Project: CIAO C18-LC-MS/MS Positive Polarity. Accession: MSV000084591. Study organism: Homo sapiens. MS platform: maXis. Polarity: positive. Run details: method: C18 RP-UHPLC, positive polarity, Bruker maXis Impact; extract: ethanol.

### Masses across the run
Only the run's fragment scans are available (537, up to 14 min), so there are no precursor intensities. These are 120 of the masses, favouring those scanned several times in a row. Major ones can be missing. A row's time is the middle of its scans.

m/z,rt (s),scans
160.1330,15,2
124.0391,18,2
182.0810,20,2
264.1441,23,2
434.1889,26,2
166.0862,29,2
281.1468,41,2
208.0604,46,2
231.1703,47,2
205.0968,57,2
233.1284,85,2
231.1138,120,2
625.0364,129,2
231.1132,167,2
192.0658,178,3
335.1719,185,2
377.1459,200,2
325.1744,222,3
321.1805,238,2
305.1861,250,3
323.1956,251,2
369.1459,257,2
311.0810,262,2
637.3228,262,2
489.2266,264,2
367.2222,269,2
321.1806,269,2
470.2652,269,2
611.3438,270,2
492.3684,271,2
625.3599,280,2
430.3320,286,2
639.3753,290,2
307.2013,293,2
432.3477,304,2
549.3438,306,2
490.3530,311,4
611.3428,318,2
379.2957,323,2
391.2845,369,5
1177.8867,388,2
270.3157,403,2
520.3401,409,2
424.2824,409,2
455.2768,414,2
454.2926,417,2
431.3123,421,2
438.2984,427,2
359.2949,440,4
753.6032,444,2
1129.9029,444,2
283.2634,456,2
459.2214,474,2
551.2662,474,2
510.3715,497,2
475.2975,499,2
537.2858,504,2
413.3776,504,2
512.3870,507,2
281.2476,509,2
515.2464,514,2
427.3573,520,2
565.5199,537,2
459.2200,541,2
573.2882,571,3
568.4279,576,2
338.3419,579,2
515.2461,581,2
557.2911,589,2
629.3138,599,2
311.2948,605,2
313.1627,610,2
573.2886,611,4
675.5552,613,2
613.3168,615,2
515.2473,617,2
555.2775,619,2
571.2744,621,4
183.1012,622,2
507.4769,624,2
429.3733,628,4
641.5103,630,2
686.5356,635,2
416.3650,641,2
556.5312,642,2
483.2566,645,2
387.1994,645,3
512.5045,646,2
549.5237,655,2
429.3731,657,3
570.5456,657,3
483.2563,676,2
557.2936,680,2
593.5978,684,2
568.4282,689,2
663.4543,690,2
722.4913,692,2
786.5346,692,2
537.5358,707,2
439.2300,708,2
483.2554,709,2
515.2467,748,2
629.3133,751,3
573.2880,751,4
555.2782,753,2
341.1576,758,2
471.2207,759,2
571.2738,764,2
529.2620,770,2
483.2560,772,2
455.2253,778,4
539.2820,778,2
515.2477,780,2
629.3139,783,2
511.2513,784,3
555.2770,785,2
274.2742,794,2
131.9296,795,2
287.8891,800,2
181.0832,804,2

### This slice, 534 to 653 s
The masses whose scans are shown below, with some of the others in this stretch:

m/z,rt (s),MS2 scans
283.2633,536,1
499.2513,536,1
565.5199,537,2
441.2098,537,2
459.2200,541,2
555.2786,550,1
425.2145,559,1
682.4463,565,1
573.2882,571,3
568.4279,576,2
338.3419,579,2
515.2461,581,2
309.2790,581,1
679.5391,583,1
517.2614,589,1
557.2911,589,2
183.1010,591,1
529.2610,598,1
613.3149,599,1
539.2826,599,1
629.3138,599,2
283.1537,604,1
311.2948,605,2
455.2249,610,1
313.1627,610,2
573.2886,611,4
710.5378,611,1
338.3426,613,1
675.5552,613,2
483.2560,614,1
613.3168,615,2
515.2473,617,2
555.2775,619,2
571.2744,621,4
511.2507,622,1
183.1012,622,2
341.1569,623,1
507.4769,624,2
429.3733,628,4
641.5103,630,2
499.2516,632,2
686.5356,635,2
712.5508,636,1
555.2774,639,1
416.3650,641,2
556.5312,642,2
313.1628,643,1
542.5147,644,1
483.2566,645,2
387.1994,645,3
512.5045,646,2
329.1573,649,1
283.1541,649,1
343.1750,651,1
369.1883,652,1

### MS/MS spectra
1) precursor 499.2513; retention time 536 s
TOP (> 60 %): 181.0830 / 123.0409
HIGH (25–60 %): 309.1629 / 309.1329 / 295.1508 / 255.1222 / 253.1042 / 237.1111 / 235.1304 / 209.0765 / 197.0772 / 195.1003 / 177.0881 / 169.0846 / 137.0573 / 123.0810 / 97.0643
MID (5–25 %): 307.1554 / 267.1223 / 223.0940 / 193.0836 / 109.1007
Fragments with one fitting formula: 109.1007 C8H13+, 97.0643 C6H9O+. No confident formula. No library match.

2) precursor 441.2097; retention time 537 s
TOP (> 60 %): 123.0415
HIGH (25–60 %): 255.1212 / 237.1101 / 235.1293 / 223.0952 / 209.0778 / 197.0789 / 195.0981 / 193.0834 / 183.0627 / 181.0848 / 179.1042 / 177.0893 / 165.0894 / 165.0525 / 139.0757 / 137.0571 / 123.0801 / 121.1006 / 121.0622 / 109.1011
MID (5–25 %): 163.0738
C20H34NaO9+; most likely C20H34O9 as [M+Na]+. No structure assigned. A better scan would help confirm this. (p = 0.73)

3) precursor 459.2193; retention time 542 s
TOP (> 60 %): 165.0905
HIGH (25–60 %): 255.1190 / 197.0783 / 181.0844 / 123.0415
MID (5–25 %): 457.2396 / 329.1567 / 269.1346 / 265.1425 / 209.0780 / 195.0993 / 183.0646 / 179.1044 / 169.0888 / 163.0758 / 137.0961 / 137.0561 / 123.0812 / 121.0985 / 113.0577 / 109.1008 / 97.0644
Best ion formula, uncertain: C20H36NaO10+. Another ion of the same compound would help confirm this. (p = 0.51)

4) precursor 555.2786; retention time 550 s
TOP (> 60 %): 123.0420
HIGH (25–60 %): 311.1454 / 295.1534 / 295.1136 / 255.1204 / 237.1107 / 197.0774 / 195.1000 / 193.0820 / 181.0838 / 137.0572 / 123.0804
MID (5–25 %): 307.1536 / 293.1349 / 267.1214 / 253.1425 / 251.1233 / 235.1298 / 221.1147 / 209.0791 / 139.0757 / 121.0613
No confident formula. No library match.

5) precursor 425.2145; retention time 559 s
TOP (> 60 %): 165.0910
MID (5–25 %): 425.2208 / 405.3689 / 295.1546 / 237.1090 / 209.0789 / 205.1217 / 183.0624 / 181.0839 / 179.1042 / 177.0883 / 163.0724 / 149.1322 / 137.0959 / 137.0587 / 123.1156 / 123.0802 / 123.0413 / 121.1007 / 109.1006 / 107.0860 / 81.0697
Best ion formula, uncertain: C20H34NaO8+. Another ion of the same compound would help confirm this. (p = 0.53)

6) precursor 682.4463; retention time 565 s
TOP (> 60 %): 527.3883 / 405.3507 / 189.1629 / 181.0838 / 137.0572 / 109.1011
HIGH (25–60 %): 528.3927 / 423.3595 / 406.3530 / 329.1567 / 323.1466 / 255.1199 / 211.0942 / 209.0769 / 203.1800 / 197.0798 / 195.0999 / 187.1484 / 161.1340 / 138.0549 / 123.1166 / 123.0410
Fragments with one fitting formula: 138.0549 C7H8NO2+, 123.1166 C9H15+, 109.1011 C8H13+. No confident formula. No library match.

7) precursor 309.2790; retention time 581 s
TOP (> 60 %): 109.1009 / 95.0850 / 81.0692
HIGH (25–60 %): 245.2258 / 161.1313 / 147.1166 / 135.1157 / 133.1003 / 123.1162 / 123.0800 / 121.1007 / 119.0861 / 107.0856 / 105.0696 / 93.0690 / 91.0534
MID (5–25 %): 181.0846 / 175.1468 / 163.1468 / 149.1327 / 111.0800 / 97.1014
Assigned ions: 109.1009 C8H13+, 95.0850 C7H11+, 81.0692 C6H9+. Tentatively the lipid FA 18:2 ethyl ester (C20H36O2, [M+H]+). (p = 0.65)

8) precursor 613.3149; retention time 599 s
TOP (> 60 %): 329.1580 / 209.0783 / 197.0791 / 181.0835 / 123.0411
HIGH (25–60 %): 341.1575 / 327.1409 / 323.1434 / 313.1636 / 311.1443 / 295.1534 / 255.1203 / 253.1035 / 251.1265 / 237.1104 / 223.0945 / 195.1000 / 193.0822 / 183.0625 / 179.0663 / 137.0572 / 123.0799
No confident formula. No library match.

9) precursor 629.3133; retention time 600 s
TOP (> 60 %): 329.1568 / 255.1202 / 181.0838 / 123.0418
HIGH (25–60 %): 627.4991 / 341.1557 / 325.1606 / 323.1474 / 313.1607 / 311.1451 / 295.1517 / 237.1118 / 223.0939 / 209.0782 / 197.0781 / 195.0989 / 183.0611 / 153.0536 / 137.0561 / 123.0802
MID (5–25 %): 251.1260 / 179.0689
No confident formula. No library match.

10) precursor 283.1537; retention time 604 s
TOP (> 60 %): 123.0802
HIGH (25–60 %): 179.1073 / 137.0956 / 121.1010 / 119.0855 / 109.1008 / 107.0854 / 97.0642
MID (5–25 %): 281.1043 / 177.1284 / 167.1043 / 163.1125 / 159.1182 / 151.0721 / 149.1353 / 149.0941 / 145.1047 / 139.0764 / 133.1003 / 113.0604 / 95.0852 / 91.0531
Mass differences fit C6H10O4 to 137.0956. Fragment formulas: 179.1073 C11H15O2+, 137.0956 C9H13O+, 119.0855 C9H11+, 109.1008 C8H13+, 107.0854 C8H11+, 97.0642 C6H9O+. Likely artemisinin, CC1CCC2C(C)C(=O)OC3OC4(C)CCC1C32OO4 (C15H22O5, [M+H]+). (p = 0.70).
Candidates for C15H22O5 [M+H]+, with the chance of each: 0.70 artemisinin, CC1CCC2C(C)C(=O)OC3OC4(C)CCC1C32OO4; 0.05 CC1CCC2CC(=O)OC3(C)OC4(C)CCC1C23OO4; 0.04 CC1CCC23OOC(C)(O2)C2OC3(C1)C(C)C(=O)C2C; 0.03 CC1COC2OC3(C)CCC4C(C)C(=O)CC1C24OO3; 0.18 none of these

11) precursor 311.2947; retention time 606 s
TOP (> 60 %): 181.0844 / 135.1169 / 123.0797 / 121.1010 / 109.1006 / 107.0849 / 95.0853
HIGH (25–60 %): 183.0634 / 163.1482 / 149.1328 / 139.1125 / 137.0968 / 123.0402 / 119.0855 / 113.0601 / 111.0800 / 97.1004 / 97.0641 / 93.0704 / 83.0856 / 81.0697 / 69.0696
Peaks explained: 135.1169 C10H15+, 109.1006 C8H13+, 107.0849 C8H11+, 97.0641 C6H9O+, 95.0853 C7H11+, 93.0704 C7H9+. C20H39O2+; most likely C20H38O2 as [M+H]+. No structure assigned. (p = 0.74)

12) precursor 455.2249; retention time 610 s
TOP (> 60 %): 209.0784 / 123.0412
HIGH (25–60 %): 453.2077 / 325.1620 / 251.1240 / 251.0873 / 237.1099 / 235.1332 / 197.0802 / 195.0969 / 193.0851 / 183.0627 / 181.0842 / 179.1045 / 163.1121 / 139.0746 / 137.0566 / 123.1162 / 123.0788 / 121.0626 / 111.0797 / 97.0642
C21H36NaO9+; most likely C21H36O9 as [M+Na]+. No structure assigned. A better scan would help confirm this. (p = 0.82)

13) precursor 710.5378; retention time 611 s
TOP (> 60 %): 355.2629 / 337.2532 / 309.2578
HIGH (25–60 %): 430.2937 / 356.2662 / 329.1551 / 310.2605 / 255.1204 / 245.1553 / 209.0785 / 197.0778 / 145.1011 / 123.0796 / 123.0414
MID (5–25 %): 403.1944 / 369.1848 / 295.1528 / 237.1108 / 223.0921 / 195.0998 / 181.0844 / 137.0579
Composition C44H72NO6+; not identified further. A better scan would help confirm this.

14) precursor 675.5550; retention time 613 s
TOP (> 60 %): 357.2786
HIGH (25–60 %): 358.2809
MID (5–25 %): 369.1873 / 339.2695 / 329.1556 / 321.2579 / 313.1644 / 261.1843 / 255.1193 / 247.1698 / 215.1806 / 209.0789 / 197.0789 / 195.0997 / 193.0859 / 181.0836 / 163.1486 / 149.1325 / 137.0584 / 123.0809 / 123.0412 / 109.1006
Best ion formula, uncertain: C42H75O6+. A better scan would help confirm this.

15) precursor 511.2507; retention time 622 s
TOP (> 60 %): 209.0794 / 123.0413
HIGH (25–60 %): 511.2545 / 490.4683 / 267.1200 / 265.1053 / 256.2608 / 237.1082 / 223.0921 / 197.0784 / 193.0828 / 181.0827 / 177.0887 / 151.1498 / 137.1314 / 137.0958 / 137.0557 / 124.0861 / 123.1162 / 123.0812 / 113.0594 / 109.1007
Fragments with one fitting formula: 137.0958 C9H13O+, 123.1162 C9H15+, 113.0594 C6H9O2+, 109.1007 C8H13+. No confident formula. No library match.

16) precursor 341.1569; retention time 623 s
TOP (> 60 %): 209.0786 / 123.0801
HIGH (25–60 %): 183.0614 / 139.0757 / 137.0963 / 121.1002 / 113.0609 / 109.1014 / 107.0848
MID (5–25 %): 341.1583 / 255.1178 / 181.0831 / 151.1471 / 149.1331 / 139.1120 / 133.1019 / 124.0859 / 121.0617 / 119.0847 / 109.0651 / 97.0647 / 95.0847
Best ion formula, uncertain: C15H26NaO7+. Another ion of the same compound would help confirm this. (p = 0.69)

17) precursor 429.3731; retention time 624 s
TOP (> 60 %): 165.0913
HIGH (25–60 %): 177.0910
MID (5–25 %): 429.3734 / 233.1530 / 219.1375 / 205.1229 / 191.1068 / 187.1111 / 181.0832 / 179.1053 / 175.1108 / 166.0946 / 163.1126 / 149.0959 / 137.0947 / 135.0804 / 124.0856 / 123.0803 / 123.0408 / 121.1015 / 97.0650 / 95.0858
Fragment formulas: 191.1068 C12H15O2+, 177.0910 C11H13O2+, 165.0913 C10H13O2+. Best ion formula, uncertain: C29H49O2+. (p = 0.58)

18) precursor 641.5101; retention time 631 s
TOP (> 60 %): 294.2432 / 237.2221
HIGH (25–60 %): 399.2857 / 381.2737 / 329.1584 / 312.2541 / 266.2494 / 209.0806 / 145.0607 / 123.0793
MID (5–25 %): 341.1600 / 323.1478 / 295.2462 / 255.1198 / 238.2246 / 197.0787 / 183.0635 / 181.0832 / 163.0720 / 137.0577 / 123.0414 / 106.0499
Assigned product ions: 381.2737 C21H37N2O4+, 294.2432 C18H32NO2+, 145.0607 C5H9N2O3+. Composition C36H69N2O7+; not identified further.

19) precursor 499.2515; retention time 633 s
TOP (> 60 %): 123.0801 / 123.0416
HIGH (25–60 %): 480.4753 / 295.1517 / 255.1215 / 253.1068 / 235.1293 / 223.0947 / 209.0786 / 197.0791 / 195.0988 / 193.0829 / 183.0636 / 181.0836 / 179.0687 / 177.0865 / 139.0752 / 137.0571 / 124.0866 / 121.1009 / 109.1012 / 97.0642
Assigned product ions: 193.0829 C9H14NaO3+, 109.1012 C8H13+, 97.0642 C6H9O+. Best ion formula, uncertain: C23H40NaO10+. (p = 0.56)

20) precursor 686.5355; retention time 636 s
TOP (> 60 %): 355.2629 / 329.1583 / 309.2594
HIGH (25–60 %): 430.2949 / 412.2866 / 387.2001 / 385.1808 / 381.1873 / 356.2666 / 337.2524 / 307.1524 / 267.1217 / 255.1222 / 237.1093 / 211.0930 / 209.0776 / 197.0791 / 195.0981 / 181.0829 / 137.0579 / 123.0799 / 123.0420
Assigned product ions: 430.2949 C26H40NO4+, 355.2629 C24H35O2+, 337.2524 C24H33O+. C42H72NO6+; most likely C42H71NO6 as [M+H]+. No structure assigned.

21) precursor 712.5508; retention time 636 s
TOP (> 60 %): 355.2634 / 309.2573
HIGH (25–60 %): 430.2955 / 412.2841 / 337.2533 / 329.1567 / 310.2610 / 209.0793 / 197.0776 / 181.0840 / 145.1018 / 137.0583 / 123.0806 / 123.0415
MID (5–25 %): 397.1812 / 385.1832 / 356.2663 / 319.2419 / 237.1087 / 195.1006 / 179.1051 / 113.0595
Best ion formula, uncertain: C44H74NO6+. A better scan would help confirm this.

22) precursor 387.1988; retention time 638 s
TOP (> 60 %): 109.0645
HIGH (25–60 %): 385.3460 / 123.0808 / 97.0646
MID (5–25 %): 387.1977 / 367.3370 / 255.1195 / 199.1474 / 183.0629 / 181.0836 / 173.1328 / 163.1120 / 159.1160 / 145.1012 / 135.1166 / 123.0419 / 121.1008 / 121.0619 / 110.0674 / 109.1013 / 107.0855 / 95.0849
C17H32NaO8+; most likely C17H32O8 as [M+Na]+. No structure assigned. A better scan would help confirm this. (p = 0.71)

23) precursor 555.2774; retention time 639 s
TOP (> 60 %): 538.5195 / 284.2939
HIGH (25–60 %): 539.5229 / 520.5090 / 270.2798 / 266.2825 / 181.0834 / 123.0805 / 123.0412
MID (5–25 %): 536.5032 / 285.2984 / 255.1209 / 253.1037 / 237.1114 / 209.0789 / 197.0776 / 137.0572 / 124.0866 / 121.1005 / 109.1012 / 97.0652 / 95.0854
Fragments with one fitting formula: 124.0866 C6H10N3+, 109.1012 C8H13+, 95.0854 C7H11+. No confident formula. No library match.

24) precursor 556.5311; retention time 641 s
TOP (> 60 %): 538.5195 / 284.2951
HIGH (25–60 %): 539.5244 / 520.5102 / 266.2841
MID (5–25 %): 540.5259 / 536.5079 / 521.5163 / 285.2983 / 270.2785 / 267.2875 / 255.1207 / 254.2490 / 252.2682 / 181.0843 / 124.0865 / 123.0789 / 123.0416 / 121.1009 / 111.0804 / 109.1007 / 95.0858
Mass differences fit H2O to 538.5195. Assigned product ions: 538.5195 C34H68NO3+, 284.2951 C18H38NO+, 270.2785 C17H36NO+, 266.2841 C18H36N+, 252.2682 C17H34N+, 95.0858 C7H11+. Likely the lipid Cer 34:0;O3 (C34H69NO4, [M+H]+). (p = 0.82)

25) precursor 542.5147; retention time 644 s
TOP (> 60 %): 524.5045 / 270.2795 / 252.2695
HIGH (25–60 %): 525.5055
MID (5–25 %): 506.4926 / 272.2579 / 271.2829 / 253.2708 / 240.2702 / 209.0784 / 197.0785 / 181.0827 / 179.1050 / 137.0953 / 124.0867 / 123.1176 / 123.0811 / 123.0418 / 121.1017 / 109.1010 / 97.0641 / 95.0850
Mass differences fit 2 H2O to 506.4926. Composition C33H68NO4+; not identified further. A better scan would help confirm this.

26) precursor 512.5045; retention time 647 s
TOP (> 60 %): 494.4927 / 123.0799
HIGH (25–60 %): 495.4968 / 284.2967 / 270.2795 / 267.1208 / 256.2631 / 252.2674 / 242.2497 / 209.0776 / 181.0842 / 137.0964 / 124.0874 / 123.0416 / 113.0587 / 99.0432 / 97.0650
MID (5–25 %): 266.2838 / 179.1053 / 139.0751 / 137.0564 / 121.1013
Mass differences fit H2O to 494.4927. Assigned ions: 494.4927 C32H64NO2+, 270.2795 C17H36NO+. Best ion formula, uncertain: C32H66NO3+. (p = 0.80)

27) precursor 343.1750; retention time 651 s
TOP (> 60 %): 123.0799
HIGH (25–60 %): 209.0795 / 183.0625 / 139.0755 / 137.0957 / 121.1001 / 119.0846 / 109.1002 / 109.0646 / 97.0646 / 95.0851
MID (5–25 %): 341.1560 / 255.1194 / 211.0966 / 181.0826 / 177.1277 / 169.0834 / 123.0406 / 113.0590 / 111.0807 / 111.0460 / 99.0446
Fragments with one fitting formula: 139.0755 C8H11O2+, 137.0957 C9H13O+, 109.0646 C7H9O+, 97.0646 C6H9O+, 95.0851 C7H11+. No confident formula. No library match.

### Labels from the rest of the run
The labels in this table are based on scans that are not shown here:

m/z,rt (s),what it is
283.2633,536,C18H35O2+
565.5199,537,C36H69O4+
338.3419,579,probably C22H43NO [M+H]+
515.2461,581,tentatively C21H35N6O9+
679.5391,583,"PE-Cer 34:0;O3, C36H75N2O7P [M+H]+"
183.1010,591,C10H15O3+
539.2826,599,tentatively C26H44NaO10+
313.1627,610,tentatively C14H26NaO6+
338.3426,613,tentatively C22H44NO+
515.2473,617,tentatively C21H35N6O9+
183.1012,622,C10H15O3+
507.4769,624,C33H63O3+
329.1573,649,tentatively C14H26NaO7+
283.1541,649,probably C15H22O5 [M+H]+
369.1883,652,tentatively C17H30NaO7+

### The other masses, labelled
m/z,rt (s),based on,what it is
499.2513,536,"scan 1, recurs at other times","no label (perhaps background, or a peak's tail)"
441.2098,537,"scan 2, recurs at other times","probably C20H34O9 [M+Na]+ (perhaps background, or a peak's tail)"
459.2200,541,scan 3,tentatively C20H36NaO10+
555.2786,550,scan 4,no label
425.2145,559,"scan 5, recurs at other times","tentatively C20H34NaO8+ (perhaps background, or a peak's tail)"
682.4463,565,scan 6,no label
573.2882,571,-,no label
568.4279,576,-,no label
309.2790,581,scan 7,"tentatively FA 18:2 ethyl ester, C20H36O2 [M+H]+"
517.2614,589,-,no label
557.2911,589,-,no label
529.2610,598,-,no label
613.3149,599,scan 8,no label
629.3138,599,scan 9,no label
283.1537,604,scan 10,"likely artemisinin, C15H22O5 [M+H]+"
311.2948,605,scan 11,probably C20H38O2 [M+H]+
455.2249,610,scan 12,probably C21H36O9 [M+Na]+
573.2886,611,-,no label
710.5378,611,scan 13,probably C44H72NO6+
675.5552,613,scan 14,tentatively C42H75O6+
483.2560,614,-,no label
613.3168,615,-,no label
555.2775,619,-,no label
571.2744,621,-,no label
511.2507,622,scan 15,no label
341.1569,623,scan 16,tentatively C15H26NaO7+
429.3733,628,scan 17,tentatively C29H49O2+
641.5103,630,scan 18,probably C36H69N2O7+
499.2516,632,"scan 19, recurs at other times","tentatively C23H40NaO10+ (perhaps background, or a peak's tail)"
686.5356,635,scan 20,probably C42H71NO6 [M+H]+
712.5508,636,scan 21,tentatively C44H74NO6+
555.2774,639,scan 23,no label
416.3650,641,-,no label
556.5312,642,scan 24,"likely Cer 34:0;O3, C34H69NO4 [M+H]+"
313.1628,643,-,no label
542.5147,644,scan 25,probably C33H68NO4+
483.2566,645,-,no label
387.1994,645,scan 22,probably C17H32O8 [M+Na]+
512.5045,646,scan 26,tentatively C32H66NO3+
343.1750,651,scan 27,no label